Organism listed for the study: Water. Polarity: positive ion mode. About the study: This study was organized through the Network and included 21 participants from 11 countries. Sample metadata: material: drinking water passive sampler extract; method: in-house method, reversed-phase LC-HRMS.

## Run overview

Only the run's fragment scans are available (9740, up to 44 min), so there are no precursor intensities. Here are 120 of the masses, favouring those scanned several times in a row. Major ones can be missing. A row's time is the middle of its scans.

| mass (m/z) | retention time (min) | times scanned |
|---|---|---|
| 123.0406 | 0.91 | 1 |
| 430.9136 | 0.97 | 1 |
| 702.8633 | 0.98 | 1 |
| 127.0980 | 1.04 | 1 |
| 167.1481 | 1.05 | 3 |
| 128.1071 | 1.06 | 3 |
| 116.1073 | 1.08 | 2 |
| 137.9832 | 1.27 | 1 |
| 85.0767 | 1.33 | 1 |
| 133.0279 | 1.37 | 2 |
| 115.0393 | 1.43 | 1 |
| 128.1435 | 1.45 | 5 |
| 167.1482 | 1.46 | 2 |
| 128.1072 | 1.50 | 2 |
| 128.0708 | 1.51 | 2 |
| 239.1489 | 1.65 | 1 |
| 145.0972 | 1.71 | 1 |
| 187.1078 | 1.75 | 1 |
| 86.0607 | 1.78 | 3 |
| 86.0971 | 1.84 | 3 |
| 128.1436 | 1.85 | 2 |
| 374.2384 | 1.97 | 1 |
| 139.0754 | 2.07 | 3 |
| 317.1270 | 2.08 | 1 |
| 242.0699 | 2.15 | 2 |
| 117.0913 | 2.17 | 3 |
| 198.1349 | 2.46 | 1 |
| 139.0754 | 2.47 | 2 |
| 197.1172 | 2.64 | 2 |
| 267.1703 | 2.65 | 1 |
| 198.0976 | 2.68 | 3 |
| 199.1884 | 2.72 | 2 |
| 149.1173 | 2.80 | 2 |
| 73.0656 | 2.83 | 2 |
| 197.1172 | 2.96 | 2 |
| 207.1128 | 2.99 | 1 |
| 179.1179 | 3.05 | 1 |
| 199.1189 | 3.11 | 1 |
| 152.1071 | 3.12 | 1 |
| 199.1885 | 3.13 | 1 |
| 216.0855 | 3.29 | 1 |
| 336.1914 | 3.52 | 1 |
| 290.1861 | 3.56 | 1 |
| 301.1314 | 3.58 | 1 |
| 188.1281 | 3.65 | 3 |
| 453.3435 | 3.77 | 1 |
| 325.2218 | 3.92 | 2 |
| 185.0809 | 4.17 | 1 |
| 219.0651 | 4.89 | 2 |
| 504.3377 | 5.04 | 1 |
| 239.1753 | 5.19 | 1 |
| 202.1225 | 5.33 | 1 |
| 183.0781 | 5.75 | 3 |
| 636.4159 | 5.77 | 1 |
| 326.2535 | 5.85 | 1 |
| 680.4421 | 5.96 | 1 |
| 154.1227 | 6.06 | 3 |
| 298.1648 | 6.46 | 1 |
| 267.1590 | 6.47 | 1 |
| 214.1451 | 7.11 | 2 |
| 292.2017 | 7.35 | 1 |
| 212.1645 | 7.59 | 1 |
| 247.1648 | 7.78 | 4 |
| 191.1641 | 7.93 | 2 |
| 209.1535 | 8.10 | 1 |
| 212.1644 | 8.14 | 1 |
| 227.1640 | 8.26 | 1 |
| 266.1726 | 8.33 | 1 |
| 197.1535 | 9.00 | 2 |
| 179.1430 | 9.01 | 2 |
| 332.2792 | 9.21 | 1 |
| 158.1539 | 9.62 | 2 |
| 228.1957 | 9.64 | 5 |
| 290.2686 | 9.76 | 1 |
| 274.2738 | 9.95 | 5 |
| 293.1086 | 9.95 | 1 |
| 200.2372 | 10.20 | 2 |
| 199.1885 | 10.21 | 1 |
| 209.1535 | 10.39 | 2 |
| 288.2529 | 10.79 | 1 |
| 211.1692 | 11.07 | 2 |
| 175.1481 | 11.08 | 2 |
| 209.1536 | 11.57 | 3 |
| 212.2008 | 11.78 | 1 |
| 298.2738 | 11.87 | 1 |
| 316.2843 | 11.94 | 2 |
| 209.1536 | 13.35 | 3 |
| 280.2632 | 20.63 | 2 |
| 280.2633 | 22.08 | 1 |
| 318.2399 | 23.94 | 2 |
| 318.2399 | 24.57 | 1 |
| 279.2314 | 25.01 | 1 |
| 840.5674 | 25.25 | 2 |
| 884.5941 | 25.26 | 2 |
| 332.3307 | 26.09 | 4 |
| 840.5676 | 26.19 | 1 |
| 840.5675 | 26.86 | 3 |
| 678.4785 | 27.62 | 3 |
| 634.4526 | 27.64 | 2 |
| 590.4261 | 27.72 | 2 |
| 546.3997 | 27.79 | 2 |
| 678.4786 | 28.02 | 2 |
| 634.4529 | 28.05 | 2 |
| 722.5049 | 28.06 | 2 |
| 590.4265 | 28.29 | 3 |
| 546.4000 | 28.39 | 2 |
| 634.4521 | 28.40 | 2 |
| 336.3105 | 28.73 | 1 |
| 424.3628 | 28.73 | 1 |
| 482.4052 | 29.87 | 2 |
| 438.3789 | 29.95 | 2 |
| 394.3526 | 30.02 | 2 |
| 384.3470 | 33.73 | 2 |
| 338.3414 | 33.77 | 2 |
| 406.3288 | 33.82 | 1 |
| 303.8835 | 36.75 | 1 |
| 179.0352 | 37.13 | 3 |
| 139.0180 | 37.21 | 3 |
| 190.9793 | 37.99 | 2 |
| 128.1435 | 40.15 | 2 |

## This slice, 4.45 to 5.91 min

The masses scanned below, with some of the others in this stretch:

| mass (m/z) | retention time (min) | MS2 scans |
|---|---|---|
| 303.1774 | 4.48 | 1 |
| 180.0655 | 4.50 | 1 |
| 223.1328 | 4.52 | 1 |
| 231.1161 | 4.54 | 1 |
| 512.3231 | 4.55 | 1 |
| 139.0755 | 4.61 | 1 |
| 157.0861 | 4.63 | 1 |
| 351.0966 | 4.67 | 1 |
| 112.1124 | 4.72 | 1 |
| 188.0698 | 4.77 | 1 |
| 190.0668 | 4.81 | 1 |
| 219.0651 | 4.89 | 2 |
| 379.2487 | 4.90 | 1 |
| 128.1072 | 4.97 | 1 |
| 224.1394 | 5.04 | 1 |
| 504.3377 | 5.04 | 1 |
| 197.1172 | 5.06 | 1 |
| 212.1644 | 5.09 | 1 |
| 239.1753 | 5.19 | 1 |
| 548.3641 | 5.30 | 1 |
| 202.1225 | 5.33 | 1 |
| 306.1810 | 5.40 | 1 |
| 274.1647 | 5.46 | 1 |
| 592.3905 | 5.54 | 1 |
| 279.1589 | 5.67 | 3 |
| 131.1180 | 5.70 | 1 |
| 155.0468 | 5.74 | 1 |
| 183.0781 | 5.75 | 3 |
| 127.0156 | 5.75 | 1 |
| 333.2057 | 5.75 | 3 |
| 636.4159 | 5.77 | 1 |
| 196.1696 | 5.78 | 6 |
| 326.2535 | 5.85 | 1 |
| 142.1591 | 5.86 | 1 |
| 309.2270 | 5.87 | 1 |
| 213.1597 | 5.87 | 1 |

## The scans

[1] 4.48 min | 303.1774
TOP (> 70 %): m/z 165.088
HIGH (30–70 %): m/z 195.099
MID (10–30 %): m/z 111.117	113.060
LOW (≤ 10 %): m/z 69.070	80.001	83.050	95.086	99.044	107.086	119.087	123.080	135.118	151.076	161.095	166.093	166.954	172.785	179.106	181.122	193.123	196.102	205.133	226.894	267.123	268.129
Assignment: The ion is C11H23N6O4+. Estimated probability 0.90.
Fragment ions:
  m/z 165.088 C6H9N6+
  m/z 113.060 C6H9O2+

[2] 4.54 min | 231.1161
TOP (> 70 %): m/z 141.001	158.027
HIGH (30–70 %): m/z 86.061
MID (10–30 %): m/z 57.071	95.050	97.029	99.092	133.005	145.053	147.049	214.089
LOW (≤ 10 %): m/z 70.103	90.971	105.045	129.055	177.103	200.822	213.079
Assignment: C10H19N2O2S+; most likely C10H15NO2S as [M+NH4]+. No structure assigned. Estimated probability 0.94.
Fragment ions:
  m/z 214.089 C10H16NO2S+ (loss of NH3)
  m/z 177.103 C10H13N2O+
  m/z 158.027 C6H8NO2S+ (loss of C4H11N)
  m/z 105.045 C6H5N2+
  m/z 99.092 C5H11N2+
  m/z 97.029 C5H5O2+
  m/z 95.050 C6H7O+
  m/z 86.061 C4H8NO+
  m/z 57.071 C4H9+

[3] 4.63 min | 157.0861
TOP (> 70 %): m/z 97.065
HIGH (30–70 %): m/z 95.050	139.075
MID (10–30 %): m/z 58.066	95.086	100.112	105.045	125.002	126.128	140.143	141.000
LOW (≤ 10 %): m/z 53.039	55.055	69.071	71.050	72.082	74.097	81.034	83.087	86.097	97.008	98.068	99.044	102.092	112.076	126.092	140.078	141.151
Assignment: C8H13O3+; most likely C8H12O3 as [M+H]+. No structure assigned. Estimated probability 0.94.
Fragment ions:
  m/z 139.075 C8H11O2+ (loss of H2O)
  m/z 99.044 C5H7O2+ (loss of C3H6O)
  m/z 97.065 C6H9O+ (loss of C2H4O2)
  m/z 95.086 C7H11+ (loss of CH2O3)
  m/z 95.050 C6H7O+ (loss of C2H6O2)
  m/z 81.034 C5H5O+ (loss of C3H8O2)
  m/z 69.071 C5H9+ (loss of C3H4O3)
  m/z 55.055 C4H7+
  m/z 53.039 C4H5+
Structure candidates for C8H12O3 [M+H]+, most likely first:
  6-(2-oxopropyl)oxan-2-one, CC(=O)CC1CCCC(=O)O1 0.10
  other 0.90

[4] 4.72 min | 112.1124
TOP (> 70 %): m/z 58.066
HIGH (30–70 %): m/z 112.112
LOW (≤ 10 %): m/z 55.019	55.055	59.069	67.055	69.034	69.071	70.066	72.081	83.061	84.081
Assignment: Ion formula probably C7H14N+. This spectrum alone may not be enough to confirm it. Estimated probability 0.52.
Fragment ions:
  m/z 112.112 C7H14N+ (precursor)
  m/z 84.081 C5H10N+ (loss of C2H4)
  m/z 69.071 C5H9+ (loss of C2H5N)
  m/z 58.066 C3H8N+ (loss of C4H6)
  m/z 55.055 C4H7+ (loss of C3H7N)
Structure candidates for C7H14N [M]+, most likely first:
  1,1-dimethyl-3,6-dihydro-2H-pyridin-1-ium, C[N+]1(C)CC=CCC1 0.18
  other 0.82

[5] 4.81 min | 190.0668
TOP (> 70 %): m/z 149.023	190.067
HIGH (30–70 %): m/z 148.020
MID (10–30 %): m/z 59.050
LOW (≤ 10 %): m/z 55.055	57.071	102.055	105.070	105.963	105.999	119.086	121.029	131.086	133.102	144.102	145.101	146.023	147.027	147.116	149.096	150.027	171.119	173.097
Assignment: Neutral losses: C3H6 to 148.020. Small ions: 102.055 C4H8NO2+.

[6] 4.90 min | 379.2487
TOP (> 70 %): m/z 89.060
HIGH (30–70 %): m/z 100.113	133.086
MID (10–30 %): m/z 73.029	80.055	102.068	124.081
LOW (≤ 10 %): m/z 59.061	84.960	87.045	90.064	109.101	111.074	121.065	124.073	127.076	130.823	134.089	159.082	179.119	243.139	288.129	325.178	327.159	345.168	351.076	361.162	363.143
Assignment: Small ions: 133.086 C6H13O3+, 100.113 C6H14N+, 87.045 C4H7O2+.

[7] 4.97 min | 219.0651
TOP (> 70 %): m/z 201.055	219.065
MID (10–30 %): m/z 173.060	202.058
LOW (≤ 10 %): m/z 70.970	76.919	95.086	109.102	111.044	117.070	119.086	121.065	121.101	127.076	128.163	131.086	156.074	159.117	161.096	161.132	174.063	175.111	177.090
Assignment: C12H11O4+; most likely C12H10O4 as [M+H]+. No structure assigned. Estimated probability 0.99.
Fragment ions:
  m/z 219.065 C12H11O4+ (precursor)
  m/z 201.055 C12H9O3+ (loss of H2O)
  m/z 173.060 C11H9O2+ (loss of CH2O2)
Structure candidates for C12H10O4 [M+H]+, most likely first:
  Piperic Acid, O=C(O)C=CC=Cc1ccc2c(c1)OCO2 0.06
  Ribisin F, O=C1CC(O)C(O)c2oc3ccccc3c21 0.05
  CC(=O)c1c(O)ccc2c(C)cc(=O)oc12 0.04
  other 0.85

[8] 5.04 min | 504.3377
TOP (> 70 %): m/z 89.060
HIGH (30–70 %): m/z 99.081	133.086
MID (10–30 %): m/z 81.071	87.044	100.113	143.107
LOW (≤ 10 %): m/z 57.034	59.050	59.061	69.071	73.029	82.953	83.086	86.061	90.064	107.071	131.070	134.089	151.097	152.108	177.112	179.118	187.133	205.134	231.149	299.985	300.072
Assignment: C22H50NO11+; most likely C22H46O11 as [M+NH4]+. No structure assigned. Estimated probability 0.96.
Fragment ions:
  m/z 177.112 C8H17O4+
  m/z 143.107 C8H15O2+
  m/z 133.086 C6H13O3+
  m/z 131.070 C6H11O3+
  m/z 99.081 C6H11O+
  m/z 89.060 C4H9O2+
  m/z 87.044 C4H7O2+
  m/z 81.071 C6H9+
  m/z 73.029 C3H5O2+

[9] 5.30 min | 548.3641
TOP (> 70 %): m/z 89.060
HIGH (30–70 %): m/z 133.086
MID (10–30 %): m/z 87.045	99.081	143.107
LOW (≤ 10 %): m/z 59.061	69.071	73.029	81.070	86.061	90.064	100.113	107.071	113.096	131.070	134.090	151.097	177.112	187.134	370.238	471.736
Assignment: C24H54NO12+; most likely C24H50O12 as [M+NH4]+. No structure assigned. Estimated probability 0.97.
Fragment ions:
  m/z 177.112 C8H17O4+
  m/z 143.107 C8H15O2+
  m/z 133.086 C6H13O3+
  m/z 107.071 C4H11O3+
  m/z 99.081 C6H11O+
  m/z 89.060 C4H9O2+
  m/z 87.045 C4H7O2+
  m/z 81.070 C6H9+
  m/z 73.029 C3H5O2+

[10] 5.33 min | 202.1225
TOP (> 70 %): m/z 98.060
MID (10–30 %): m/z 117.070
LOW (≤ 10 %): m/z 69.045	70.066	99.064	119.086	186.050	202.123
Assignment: The ion is C13H16NO+. Estimated probability 0.99.
Fragment ions:
  m/z 202.123 C13H16NO+ (precursor)
  m/z 117.070 C9H9+ (loss of C4H7NO)
  m/z 98.060 C5H8NO+
Structure candidates, most likely first:
  1-[(E)-3-phenylprop-2-enyl]pyrrolidin-2-one, O=C1CCCN1CC=Cc1ccccc1 as [M+H]+ 0.36
  1-(3-hydroxy-3-phenylpropyl)pyrrolidin-2-one, O=C1CCCN1CCC(O)c1ccccc1 as [M+H-H2O]+ 0.07
  other 0.57

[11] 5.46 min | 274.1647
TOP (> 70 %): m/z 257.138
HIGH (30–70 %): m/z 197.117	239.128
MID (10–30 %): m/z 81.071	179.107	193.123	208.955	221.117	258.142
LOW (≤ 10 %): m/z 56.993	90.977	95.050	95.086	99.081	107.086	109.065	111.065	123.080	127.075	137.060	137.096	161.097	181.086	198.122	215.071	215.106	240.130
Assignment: The ion is C13H24NO5+. Estimated probability 1.00.
Fragment ions:
  m/z 257.138 C13H21O5+ (loss of NH3)
  m/z 239.128 C13H19O4+ (loss of H2O + NH3)
  m/z 221.117 C13H17O3+ (loss of 2 H2O + NH3)
  m/z 197.117 C11H17O3+ (loss of C2H7NO2)
  m/z 193.123 C12H17O2+
  m/z 179.107 C11H15O2+
  m/z 137.096 C9H13O+
  m/z 127.075 C7H11O2+
  m/z 123.080 C8H11O+
  m/z 109.065 C7H9O+
  m/z 95.086 C7H11+
  m/z 81.071 C6H9+

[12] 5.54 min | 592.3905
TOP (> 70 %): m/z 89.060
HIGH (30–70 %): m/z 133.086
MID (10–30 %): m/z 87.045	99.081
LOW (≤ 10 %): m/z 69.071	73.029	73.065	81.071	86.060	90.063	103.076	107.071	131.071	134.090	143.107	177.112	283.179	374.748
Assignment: C26H58NO13+; most likely C26H54O13 as [M+NH4]+. No structure assigned. Estimated probability 0.96.
Fragment ions:
  m/z 177.112 C8H17O4+
  m/z 143.107 C8H15O2+
  m/z 133.086 C6H13O3+
  m/z 99.081 C6H11O+
  m/z 89.060 C4H9O2+
  m/z 87.045 C4H7O2+
  m/z 81.071 C6H9+

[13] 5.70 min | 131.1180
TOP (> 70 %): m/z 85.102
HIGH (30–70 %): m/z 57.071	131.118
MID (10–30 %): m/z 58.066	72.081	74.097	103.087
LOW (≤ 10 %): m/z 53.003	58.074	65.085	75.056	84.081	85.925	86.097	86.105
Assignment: C6H15N2O+; most likely C6H14N2O as [M+H]+. No structure assigned. Estimated probability 0.93.
Fragment ions:
  m/z 131.118 C6H15N2O+ (precursor)
  m/z 103.087 C4H11N2O+ (loss of C2H4)
  m/z 86.097 C5H12N+ (loss of CH3NO)
  m/z 74.097 C4H12N+ (loss of C2H3NO)
  m/z 72.081 C4H10N+ (loss of C2H5NO)
  m/z 58.066 C3H8N+ (loss of C3H7NO)
  m/z 57.071 C4H9+ (loss of C2H6N2O)
Structure candidates for C6H14N2O [M+H]+, most likely first:
  N-butyl-N-ethylnitrous amide, CCCCN(CC)N=O 0.31
  other 0.69

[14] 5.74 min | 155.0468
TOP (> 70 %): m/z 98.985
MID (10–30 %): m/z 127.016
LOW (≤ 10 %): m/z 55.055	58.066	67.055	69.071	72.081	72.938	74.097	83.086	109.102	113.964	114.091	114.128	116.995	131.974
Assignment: Ion formula probably C4H12O4P+. May be an in-source fragment. Estimated probability 0.72.
Fragment ions:
  m/z 127.016 C2H8O4P+ (loss of C2H4)
  m/z 98.985 H4O4P+ (loss of C4H8)

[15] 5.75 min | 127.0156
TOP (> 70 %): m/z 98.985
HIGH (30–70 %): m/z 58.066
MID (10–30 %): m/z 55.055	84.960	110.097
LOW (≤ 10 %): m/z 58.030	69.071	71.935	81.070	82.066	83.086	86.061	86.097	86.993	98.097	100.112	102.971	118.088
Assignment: The ion is C2H8O4P+. May be an in-source fragment. Estimated probability 0.98.
Fragment ions:
  m/z 98.985 H4O4P+ (loss of C2H4)

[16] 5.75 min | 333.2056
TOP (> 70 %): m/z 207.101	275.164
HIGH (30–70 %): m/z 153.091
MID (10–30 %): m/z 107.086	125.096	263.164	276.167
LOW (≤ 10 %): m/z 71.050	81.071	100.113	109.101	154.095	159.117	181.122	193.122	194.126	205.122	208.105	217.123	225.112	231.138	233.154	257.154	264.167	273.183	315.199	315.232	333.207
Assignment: Tentatively Cannabichromanon, CCCCCc1cc(O)c2c(c1)OC(C)(C)C(CCC(C)=O)C2=O or a related isomer (C20H28O4, [M+H]+). Estimated probability 0.52.
Fragment ions:
  m/z 333.207 C20H29O4+ (precursor)
  m/z 275.164 C17H23O3+ (loss of C3H6O)
  m/z 263.164 C16H23O3+ (loss of C4H6O)
  m/z 257.154 C17H21O2+ (loss of C3H8O2)
  m/z 233.154 C15H21O2+
  m/z 225.112 C12H17O4+
  m/z 207.101 C12H15O3+
  m/z 193.122 C12H17O2+
  m/z 153.091 C9H13O2+
  m/z 125.096 C8H13O+
  m/z 109.101 C8H13+
  m/z 107.086 C8H11+
  m/z 71.050 C4H7O+
Structure candidates for C20H28O4 [M+H]+, most likely first:
  Cannabichromanon, CCCCCc1cc(O)c2c(c1)OC(C)(C)C(CCC(C)=O)C2=O 0.47
  other 0.53

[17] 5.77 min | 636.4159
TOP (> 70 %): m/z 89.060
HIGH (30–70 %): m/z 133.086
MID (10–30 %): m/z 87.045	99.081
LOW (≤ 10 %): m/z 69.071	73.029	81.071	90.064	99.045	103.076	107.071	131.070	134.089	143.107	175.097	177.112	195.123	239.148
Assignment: C28H62NO14+; most likely C28H58O14 as [M+NH4]+. No structure assigned. Estimated probability 0.98.
Fragment ions:
  m/z 177.112 C8H17O4+
  m/z 143.107 C8H15O2+
  m/z 133.086 C6H13O3+
  m/z 131.070 C6H11O3+
  m/z 99.081 C6H11O+
  m/z 89.060 C4H9O2+
  m/z 87.045 C4H7O2+
  m/z 81.071 C6H9+

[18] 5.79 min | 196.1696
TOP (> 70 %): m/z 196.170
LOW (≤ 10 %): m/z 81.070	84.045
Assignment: The ion is C12H22NO+. Estimated probability 0.99.
Fragment ions:
  m/z 196.170 C12H22NO+ (precursor)
  m/z 84.045 C4H6NO+
  m/z 81.070 C6H9+
Structure candidates for C12H21NO [M+H]+, most likely first:
  N-prop-2-ynylnonanamide, C#CCNC(=O)CCCCCCCC 0.07
  CCCCCC=CCC1CCC(=O)N1 (in silico) 0.03
  other 0.90

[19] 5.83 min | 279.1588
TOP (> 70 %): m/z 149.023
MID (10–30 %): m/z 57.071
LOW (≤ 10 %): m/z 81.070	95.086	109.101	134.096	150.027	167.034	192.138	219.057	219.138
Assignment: C16H23O4+; most likely C16H22O4 as [M+H]+. No structure assigned. Estimated probability 0.99.
Fragment ions:
  m/z 149.023 C8H5O3+
  m/z 57.071 C4H9+

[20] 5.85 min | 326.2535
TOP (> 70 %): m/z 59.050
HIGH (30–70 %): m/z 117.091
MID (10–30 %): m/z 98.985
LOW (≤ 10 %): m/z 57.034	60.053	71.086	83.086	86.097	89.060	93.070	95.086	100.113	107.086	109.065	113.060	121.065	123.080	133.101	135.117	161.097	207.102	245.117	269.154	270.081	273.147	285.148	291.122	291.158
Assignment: Tentatively PPG (5), CC(O)COC(C)COC(C)COC(C)COC(C)CO (C15H32O6, [M+NH4]+). This scan alone may not settle the call. Estimated probability 0.66.
Fragment ions:
  m/z 117.091 C6H13O2+
  m/z 89.060 C4H9O2+
  m/z 59.050 C3H7O+
  m/z 57.034 C3H5O+
Structure candidates for C15H32O6 [M+NH4]+, most likely first:
  PPG (5), CC(O)COC(C)COC(C)COC(C)COC(C)CO 0.66
  OCCCOCCCOCCCOCCCOCCCO 0.08
  CC(O)COCC(C)OC(C)COCC(C)OC(C)CO 0.03
  other 0.23

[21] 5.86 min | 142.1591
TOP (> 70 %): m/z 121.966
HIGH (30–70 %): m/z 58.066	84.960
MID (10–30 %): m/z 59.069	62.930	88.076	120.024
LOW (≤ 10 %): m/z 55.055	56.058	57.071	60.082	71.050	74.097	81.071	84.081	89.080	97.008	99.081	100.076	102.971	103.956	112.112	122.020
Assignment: Ion formula probably C9H20N+. This spectrum alone may not be enough to confirm it. Some main peaks are unassigned, so the spectrum may be mixed.

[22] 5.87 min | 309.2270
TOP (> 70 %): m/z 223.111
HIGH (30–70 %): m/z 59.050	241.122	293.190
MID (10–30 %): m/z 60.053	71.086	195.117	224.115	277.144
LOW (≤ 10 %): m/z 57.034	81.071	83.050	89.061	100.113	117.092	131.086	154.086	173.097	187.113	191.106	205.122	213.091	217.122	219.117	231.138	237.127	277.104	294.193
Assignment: Ion formula probably C15H33O6+. Some main peaks are unassigned, so the spectrum may be mixed.

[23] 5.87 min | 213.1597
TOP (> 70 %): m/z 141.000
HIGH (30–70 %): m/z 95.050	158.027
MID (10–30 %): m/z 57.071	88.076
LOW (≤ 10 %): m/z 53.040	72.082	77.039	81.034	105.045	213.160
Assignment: The ion is C11H21N2O2+. Another ion of the same compound would help confirm this. Some main peaks are unassigned, so the spectrum may be mixed.

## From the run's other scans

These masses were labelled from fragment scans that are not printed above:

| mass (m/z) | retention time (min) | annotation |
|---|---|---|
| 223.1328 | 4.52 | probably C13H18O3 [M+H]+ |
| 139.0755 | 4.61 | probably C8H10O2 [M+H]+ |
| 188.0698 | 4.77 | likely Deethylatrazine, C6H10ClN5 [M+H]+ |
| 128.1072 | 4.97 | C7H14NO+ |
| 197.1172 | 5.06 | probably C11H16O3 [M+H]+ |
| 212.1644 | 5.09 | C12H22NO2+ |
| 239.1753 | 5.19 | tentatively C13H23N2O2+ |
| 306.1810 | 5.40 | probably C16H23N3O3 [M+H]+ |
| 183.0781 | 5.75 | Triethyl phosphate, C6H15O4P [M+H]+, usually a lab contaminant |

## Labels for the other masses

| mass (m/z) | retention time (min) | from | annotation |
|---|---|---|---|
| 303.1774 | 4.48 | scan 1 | C11H23N6O4+ |
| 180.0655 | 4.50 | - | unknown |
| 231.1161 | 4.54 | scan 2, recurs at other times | probably C10H15NO2S [M+NH4]+ (perhaps background, or a peak's tail) |
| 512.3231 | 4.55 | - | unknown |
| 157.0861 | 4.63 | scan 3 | probably C8H12O3 [M+H]+ |
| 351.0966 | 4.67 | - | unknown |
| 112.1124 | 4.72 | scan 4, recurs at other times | tentatively C7H14N+ (perhaps background, or a peak's tail) |
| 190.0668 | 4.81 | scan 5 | unknown |
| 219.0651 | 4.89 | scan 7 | probably C12H10O4 [M+H]+ |
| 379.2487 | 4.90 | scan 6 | unknown |
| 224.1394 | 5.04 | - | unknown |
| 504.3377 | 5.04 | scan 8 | probably C22H46O11 [M+NH4]+, in a PEG-type series, so probably a contaminant |
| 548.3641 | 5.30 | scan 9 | probably C24H50O12 [M+NH4]+, in a PEG-type series, so probably a contaminant |
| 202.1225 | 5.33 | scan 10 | C13H16NO+ |
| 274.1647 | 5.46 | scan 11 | C13H24NO5+ |
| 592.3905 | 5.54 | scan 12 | probably C26H54O13 [M+NH4]+, in a PEG-type series, so probably a contaminant |
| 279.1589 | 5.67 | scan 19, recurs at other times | probably C16H22O4 [M+H]+ (perhaps background, or a peak's tail) |
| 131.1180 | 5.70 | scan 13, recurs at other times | probably C6H14N2O [M+H]+ (perhaps background, or a peak's tail) |
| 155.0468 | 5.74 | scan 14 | tentatively C4H12O4P+ |
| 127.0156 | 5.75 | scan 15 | probably C2H8O4P+ |
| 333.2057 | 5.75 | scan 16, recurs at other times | tentatively Cannabichromanon or an isomer, C20H28O4 [M+H]+ (perhaps background, or a peak's tail) |
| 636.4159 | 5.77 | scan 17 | probably C28H58O14 [M+NH4]+, in a PEG-type series, so probably a contaminant |
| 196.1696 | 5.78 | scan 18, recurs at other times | C12H22NO+ (perhaps background, or a peak's tail) |
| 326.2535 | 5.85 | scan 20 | tentatively PPG (5), C15H32O6 [M+NH4]+, usually a lab contaminant |
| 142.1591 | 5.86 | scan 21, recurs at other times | tentatively C9H20N+ (the spectrum may be mixed) (perhaps background, or a peak's tail) |
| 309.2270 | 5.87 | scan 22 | tentatively C15H33O6+ (the spectrum may be mixed) |
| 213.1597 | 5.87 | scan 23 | probably C11H21N2O2+ (the spectrum may be mixed) |